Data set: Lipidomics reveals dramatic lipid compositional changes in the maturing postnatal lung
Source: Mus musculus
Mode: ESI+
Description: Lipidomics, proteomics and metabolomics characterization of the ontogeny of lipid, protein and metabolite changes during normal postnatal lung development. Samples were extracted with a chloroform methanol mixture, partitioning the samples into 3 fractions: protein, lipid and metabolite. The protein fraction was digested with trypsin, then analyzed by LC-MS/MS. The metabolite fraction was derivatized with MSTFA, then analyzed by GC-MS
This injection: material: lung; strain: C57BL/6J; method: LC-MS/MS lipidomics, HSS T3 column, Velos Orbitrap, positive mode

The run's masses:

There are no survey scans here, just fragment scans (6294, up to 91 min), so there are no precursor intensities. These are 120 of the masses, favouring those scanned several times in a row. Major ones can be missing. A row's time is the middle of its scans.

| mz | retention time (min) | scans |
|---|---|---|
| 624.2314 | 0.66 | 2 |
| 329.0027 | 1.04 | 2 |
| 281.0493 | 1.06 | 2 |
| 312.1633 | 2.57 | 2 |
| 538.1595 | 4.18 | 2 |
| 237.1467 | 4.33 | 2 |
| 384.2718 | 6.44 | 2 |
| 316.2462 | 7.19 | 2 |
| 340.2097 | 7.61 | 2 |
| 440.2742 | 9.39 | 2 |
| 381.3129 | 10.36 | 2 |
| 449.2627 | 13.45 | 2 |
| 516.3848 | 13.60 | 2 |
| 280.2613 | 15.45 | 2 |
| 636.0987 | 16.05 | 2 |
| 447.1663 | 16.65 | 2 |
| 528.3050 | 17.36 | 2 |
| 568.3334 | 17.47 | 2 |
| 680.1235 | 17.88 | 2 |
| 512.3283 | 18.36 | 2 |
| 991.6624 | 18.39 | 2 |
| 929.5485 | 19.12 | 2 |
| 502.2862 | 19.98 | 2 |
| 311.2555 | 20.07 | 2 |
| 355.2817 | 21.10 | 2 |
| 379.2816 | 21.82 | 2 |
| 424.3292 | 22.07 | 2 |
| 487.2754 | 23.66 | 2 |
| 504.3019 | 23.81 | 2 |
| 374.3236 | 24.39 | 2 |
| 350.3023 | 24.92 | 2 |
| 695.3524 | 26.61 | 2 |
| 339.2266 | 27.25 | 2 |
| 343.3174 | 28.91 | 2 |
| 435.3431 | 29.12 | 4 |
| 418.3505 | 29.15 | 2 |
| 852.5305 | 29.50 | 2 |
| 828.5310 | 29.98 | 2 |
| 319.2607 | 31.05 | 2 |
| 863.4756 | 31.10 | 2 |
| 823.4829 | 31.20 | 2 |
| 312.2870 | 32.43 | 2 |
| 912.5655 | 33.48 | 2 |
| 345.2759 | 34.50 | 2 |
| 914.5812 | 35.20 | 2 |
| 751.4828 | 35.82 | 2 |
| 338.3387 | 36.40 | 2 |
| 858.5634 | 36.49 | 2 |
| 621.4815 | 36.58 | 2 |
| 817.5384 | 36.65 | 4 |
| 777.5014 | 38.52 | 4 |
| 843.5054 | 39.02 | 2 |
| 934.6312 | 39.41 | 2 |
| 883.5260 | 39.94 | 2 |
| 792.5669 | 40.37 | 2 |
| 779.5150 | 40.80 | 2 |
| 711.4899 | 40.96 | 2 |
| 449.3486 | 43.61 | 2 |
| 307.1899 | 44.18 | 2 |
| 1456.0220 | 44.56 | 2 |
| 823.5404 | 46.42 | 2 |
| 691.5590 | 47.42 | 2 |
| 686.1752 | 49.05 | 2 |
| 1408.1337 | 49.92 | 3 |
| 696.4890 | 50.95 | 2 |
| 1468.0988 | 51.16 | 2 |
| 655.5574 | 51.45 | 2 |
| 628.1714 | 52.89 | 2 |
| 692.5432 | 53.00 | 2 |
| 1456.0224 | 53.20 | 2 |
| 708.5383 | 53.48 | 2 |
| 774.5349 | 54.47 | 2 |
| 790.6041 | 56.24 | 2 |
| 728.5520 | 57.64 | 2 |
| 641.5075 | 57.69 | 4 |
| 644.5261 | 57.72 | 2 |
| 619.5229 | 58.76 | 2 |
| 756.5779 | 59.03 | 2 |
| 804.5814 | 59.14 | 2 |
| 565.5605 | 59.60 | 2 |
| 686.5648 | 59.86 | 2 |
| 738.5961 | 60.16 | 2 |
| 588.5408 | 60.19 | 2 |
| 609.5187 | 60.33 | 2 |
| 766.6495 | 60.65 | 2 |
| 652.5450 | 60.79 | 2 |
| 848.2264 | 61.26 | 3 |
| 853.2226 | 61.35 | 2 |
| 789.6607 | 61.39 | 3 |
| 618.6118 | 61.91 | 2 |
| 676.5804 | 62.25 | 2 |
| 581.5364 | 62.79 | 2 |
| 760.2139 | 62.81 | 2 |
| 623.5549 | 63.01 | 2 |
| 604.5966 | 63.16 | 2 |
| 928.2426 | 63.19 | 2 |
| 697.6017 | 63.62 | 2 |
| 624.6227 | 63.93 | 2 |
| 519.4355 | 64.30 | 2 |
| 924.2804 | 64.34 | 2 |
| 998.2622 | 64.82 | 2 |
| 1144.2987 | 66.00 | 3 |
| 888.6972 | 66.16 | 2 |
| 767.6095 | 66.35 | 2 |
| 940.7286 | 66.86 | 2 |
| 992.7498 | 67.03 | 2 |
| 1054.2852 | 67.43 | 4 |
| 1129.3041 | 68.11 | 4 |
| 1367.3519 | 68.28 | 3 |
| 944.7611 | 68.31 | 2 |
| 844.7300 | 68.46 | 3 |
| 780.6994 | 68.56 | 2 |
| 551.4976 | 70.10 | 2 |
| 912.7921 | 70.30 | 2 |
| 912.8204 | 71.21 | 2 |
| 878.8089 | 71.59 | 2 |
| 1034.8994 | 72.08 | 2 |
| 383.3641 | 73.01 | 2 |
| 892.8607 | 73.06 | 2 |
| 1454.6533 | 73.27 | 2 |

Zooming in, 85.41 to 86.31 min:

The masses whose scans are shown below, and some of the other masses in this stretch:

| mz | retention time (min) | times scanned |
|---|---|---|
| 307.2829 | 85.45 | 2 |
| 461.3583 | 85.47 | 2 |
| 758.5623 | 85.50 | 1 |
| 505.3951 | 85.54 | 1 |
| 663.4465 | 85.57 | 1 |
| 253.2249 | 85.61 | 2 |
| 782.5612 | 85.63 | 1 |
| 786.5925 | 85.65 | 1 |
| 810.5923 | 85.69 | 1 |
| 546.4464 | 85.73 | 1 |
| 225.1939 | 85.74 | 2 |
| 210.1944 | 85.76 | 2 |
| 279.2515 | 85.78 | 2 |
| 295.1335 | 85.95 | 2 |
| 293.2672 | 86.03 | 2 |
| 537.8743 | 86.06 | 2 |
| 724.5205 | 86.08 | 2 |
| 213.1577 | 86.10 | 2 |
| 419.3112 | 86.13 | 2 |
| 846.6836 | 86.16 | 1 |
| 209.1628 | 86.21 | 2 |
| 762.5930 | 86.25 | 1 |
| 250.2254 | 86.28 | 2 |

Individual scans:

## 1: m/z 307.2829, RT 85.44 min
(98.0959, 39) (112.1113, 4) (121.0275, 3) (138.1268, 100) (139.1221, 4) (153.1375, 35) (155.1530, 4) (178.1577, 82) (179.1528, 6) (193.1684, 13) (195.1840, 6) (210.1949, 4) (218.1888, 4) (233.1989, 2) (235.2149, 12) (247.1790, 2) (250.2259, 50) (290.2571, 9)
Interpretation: C18H35N4+; most likely C18H34N4 as [M+H]+. No structure assigned.
Structure candidates for C18H34N4 [M+H]+, most likely first: CC1(C)CC(=NN=C2CC(C)(C)NC(C)(C)C2)CC(C)(C)N1 22%; CCC1CC(=NN=C2CC(C)(C)NC(C)(C)C2)CC(C)(C)N1 9%; none of these 69%
Peak formulas, by exact mass: m/z 98.0959 C6H12N+; m/z 138.1268 C9H16N+ (C9H19N3 lost); m/z 139.1221 C8H15N2+ (C10H20N2 lost); m/z 153.1375 C9H17N2+ (C9H18N2 lost); m/z 155.1530 C9H19N2+ (C9H16N2 lost); m/z 178.1577 C12H20N+ (C6H15N3 lost); m/z 179.1528 C11H19N2+ (C7H16N2 lost); m/z 193.1684 C12H21N2+ (C6H14N2 lost); m/z 195.1840 C12H23N2+ (C6H12N2 lost); m/z 235.2149 C15H27N2+ (C3H8N2 lost); m/z 250.2259 C15H28N3+ (C3H7N lost); m/z 290.2571 C18H32N3+ (NH3 lost)

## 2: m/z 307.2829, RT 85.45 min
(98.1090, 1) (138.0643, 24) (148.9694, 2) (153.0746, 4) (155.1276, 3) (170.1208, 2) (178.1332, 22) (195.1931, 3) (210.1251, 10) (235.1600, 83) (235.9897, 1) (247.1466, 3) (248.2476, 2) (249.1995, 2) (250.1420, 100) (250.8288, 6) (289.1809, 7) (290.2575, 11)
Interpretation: The ion is C18H35N4+. This scan alone may not settle the call. Much of the strong signal is not assigned to this ion.

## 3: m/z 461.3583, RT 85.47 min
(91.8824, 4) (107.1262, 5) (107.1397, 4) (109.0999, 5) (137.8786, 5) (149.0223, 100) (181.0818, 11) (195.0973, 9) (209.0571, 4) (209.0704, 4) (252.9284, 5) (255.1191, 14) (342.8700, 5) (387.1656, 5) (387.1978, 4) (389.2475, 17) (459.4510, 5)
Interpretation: C29H49O4+; most likely C29H48O4 as [M+H]+. No structure assigned. Likely class: Benzene and substituted derivatives.
Structure candidates for C29H48O4 [M+H]+, most likely first: 1-O-decyl 2-O-undecyl benzene-1,2-dicarboxylate, CCCCCCCCCCCOC(=O)c1ccccc1C(=O)OCCCCCCCCCC 20%; 2-henicosoxycarbonylbenzoic acid, CCCCCCCCCCCCCCCCCCCCCOC(=O)c1ccccc1C(=O)O 7%; none of these 73%
Peak formulas, by exact mass: m/z 109.0999 C8H13+; m/z 149.0223 C8H5O3+

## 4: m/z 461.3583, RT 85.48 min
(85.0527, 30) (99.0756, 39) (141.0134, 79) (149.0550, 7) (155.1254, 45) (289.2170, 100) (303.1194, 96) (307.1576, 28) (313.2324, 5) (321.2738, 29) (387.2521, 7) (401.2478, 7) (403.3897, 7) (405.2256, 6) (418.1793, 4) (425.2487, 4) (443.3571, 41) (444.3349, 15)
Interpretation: Tentative composition C29H49O4+. This scan alone may not settle the call. Much of the strong signal is not assigned to this ion.

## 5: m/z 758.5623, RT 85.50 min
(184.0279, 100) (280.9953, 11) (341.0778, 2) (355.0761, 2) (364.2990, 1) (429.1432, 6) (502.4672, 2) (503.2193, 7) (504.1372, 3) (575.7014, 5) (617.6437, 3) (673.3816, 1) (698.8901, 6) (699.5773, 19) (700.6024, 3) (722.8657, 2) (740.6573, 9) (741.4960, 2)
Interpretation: Tentative composition C42H81NO8P+.
Peak formulas, by exact mass: m/z 184.0279 C8H9O3P+•

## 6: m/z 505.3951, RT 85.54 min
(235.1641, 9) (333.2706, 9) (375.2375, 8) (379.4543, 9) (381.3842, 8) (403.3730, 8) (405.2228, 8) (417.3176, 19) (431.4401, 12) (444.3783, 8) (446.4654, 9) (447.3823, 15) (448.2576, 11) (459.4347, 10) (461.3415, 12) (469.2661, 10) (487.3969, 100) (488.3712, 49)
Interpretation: Tentative composition C30H53N2O4+.

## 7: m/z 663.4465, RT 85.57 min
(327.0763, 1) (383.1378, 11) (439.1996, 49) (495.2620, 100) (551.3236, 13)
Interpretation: Likely Tris(2,4-di-tert-butylphenyl)phosphate, CC(C)(C)c1ccc(OP(=O)(Oc2ccc(C(C)(C)C)cc2C(C)(C)C)Oc2ccc(C(C)(C)C)cc2C(C)(C)C)c(C(C)(C)C)c1 or a close isomer (C42H63O4P, [M+H]+).
Structure candidates for C42H63O4P [M+H]+, most likely first: Tris(2,4-di-tert-butylphenyl)phosphate, CC(C)(C)c1ccc(OP(=O)(Oc2ccc(C(C)(C)C)cc2C(C)(C)C)Oc2ccc(C(C)(C)C)cc2C(C)(C)C)c(C(C)(C)C)c1 43%; tris(3,5-ditert-butylphenyl) phosphate, CC(C)(C)c1cc(OP(=O)(Oc2cc(C(C)(C)C)cc(C(C)(C)C)c2)Oc2cc(C(C)(C)C)cc(C(C)(C)C)c2)cc(C(C)(C)C)c1 3%; none of these 54%
Peak formulas, by exact mass: m/z 383.1378 C22H24O4P+; m/z 439.1996 C26H32O4P+; m/z 495.2620 C30H40O4P+ (C12H24 lost); m/z 551.3236 C34H48O4P+ (C8H16 lost)

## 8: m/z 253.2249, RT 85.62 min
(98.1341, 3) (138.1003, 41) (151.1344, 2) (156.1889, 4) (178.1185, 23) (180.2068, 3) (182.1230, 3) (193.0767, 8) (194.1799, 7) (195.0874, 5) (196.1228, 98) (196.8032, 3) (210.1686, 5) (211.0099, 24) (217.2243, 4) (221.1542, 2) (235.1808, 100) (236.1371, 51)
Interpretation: The ion is C15H29N2O+. This scan alone may not settle the call. Much of the strong signal is not assigned to this ion.

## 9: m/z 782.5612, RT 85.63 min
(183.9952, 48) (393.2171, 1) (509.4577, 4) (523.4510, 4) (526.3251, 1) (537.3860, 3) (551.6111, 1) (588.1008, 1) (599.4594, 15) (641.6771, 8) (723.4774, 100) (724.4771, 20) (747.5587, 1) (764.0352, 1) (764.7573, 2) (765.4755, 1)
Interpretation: Tentative composition C44H81NO8P+.

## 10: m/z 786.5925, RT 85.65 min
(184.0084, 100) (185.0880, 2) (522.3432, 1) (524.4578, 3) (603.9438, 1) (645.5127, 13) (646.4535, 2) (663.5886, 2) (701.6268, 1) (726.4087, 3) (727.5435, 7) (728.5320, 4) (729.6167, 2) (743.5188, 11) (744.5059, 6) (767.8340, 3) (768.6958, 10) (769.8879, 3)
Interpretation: Tentative composition C44H85NO8P+.

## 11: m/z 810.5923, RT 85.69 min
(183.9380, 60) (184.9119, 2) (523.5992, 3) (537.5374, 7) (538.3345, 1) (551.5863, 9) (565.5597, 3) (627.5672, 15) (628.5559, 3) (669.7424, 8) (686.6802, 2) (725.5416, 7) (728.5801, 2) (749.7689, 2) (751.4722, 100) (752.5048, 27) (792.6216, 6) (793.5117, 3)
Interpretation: Tentative composition C46H85NO8P+. Much of the strong signal is not assigned to this ion.

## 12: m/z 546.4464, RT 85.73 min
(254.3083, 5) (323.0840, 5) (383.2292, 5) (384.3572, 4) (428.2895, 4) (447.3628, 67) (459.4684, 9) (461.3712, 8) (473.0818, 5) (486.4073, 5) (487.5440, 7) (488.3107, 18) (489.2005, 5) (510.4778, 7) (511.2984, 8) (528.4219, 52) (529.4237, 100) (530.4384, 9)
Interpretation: Tentative composition C34H60NO4+.

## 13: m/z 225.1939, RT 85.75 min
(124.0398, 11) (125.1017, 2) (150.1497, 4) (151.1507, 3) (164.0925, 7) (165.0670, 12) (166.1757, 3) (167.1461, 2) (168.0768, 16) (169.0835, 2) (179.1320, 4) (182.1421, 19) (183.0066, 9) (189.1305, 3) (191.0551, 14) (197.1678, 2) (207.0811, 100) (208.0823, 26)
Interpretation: The ion is C13H25N2O+. This scan alone may not settle the call. Much of the strong signal is not assigned to this ion.

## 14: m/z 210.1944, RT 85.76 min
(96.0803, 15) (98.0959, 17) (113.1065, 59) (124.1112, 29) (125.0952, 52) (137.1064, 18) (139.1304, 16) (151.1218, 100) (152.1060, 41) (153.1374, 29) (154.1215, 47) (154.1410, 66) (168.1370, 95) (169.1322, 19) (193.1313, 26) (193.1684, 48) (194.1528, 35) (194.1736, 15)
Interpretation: The ion is C12H24N3+. This scan alone may not settle the call.

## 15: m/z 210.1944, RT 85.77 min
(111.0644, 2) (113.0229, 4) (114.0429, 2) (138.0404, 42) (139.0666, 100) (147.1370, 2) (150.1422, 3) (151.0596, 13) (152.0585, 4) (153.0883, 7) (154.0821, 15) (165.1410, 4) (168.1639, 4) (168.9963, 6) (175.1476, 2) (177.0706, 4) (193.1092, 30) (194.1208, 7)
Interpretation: The ion is C12H24N3+. This scan alone may not settle the call. Much of the strong signal is not assigned to this ion.

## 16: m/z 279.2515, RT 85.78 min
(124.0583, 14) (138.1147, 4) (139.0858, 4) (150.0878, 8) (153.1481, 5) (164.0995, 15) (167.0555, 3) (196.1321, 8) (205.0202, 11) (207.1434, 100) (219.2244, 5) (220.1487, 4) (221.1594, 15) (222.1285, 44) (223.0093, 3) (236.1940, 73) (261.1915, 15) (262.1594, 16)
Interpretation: Tentative composition C16H31N4+. This scan alone may not settle the call. Much of the strong signal is not assigned to this ion.

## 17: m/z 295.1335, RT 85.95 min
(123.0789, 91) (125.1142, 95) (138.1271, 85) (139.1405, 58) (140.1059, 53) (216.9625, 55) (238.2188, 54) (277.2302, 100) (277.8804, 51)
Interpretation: Likely siloxane background ion. This scan alone may not settle the call.

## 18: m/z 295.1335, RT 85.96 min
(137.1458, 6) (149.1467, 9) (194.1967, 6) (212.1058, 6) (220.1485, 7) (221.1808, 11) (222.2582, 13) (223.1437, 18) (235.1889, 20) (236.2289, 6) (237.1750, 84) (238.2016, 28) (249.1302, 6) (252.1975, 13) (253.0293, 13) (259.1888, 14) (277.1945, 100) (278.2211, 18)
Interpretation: Likely siloxane background ion. This scan alone may not settle the call.

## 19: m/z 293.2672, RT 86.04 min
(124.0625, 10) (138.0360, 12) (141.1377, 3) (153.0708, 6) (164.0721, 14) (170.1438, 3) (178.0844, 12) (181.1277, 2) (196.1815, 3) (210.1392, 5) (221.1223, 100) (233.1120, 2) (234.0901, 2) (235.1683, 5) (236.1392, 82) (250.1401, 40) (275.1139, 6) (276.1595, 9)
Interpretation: The ion is C17H33N4+. This scan alone may not settle the call. Much of the strong signal is not assigned to this ion.

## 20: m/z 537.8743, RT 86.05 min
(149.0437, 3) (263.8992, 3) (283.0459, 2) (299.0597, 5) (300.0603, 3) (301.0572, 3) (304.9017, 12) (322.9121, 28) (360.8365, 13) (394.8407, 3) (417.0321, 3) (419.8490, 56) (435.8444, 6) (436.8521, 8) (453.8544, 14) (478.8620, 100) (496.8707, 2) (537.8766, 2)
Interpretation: Likely inorganic or metal-containing ion.

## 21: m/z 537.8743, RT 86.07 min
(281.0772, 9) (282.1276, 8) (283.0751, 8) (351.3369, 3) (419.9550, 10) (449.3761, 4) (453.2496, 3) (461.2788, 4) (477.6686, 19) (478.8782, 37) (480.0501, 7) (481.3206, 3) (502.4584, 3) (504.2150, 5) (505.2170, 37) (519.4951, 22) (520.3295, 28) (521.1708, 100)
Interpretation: Likely inorganic or metal-containing ion. This scan alone may not settle the call.

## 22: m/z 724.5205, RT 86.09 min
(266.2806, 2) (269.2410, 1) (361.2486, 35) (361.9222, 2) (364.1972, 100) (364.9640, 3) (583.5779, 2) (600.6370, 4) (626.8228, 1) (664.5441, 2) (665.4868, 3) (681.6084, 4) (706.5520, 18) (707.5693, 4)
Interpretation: Likely the lipid PE 36:3 (C41H76NO8P, [M+H-H2O]+). This scan alone may not settle the call.
Peak formulas, by exact mass: m/z 361.2486 C19H38O4P+

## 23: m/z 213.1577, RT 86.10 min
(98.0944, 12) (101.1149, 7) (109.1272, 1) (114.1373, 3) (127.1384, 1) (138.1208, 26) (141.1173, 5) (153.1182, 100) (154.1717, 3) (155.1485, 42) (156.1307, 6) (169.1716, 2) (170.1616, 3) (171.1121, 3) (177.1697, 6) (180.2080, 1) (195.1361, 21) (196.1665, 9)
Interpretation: The ion is C11H21N2O2+. This scan alone may not settle the call. Much of the strong signal is not assigned to this ion.

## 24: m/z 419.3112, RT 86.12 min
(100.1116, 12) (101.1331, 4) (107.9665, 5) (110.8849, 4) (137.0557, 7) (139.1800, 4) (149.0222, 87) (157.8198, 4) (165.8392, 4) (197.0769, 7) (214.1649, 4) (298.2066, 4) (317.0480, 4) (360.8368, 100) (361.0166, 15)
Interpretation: Tentative composition C26H43O4+.

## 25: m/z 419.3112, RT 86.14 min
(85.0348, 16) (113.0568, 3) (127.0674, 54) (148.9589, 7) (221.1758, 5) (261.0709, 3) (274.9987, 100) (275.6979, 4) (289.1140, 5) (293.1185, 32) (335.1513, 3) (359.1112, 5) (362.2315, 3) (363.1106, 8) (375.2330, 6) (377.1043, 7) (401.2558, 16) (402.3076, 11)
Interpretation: Tentative composition C26H43O4+. This scan alone may not settle the call. Much of the strong signal is not assigned to this ion.

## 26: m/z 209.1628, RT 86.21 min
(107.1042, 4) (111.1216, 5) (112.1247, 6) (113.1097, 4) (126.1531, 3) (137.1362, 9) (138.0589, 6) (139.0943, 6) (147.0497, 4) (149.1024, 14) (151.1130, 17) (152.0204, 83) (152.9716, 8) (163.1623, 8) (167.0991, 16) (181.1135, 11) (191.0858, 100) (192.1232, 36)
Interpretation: The ion is C12H21N2O+. This scan alone may not settle the call. Much of the strong signal is not assigned to this ion.

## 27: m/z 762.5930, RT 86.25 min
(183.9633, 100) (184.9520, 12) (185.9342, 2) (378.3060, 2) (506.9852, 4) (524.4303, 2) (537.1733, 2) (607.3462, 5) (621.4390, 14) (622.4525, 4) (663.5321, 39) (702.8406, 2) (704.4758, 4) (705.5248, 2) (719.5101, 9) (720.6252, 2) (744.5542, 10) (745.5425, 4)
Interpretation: Tentative composition C42H85NO8P+. Likely class: Glycerophospholipids.
Peak formulas, by exact mass: m/z 183.9633 C2H3NO7P+; m/z 663.5321 C40H74NO4P+•

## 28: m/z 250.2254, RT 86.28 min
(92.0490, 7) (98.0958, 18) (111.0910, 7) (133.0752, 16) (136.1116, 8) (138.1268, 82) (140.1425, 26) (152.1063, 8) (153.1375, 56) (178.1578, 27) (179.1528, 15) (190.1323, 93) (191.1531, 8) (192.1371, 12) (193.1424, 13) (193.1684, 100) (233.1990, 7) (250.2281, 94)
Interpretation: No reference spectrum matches. No confident formula. Fragments with one fitting formula: 153.1375 C9H17N2+, 140.1425 C9H18N+, 138.1268 C9H16N+, 136.1116 C9H14N+, 111.0910 C6H11N2+, 98.0958 C6H12N+, 92.0490 C6H6N+.

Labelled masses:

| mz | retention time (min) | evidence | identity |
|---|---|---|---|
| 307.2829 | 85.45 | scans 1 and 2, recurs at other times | probably C18H34N4 [M+H]+ (perhaps background, or a peak's tail) |
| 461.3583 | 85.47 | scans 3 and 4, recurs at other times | probably C29H48O4 [M+H]+ (perhaps background, or a peak's tail) |
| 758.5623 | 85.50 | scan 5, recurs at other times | tentatively C42H81NO8P+ (perhaps background, or a peak's tail) |
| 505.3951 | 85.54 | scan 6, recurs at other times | tentatively C30H53N2O4+ (perhaps background, or a peak's tail) |
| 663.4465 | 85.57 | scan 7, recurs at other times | likely Tris(2,4-di-tert-butylphenyl)phosphate or an isomer, C42H63O4P [M+H]+, usually a lab contaminant (perhaps background, or a peak's tail) |
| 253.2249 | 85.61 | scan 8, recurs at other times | probably C15H29N2O+ (the spectrum may be mixed) (perhaps background, or a peak's tail) |
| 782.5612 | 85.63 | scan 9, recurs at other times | tentatively C44H81NO8P+ (perhaps background, or a peak's tail) |
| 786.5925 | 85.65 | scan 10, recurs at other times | tentatively C44H85NO8P+ (perhaps background, or a peak's tail) |
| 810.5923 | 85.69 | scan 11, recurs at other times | tentatively C46H85NO8P+ (the spectrum may be mixed) (perhaps background, or a peak's tail) |
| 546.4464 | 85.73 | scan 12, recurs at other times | tentatively C34H60NO4+ (perhaps background, or a peak's tail) |
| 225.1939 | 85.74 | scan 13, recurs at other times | probably C13H25N2O+ (the spectrum may be mixed) (perhaps background, or a peak's tail) |
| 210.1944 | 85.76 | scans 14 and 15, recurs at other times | probably C12H24N3+ (perhaps background, or a peak's tail) |
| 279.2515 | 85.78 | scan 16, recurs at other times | tentatively C16H31N4+ (the spectrum may be mixed) (perhaps background, or a peak's tail) |
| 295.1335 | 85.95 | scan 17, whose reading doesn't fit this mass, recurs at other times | no label (perhaps background, or a peak's tail) |
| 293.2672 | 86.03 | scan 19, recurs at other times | probably C17H33N4+ (the spectrum may be mixed) (perhaps background, or a peak's tail) |
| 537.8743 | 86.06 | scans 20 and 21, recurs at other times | probably an inorganic or metal-containing ion (perhaps background, or a peak's tail) |
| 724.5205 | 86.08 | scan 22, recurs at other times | likely PE 36:3, C41H76NO8P [M+H-H2O]+ (perhaps background, or a peak's tail) |
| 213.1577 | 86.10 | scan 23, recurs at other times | probably C11H21N2O2+ (the spectrum may be mixed) (perhaps background, or a peak's tail) |
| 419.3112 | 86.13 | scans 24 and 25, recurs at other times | tentatively C26H43O4+ (perhaps background, or a peak's tail) |
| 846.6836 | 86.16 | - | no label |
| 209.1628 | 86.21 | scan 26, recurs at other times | probably C12H21N2O+ (the spectrum may be mixed) (perhaps background, or a peak's tail) |
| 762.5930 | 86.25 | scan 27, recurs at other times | tentatively C42H85NO8P+ (perhaps background, or a peak's tail) |
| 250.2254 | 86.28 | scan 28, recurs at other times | no label (perhaps background, or a peak's tail) |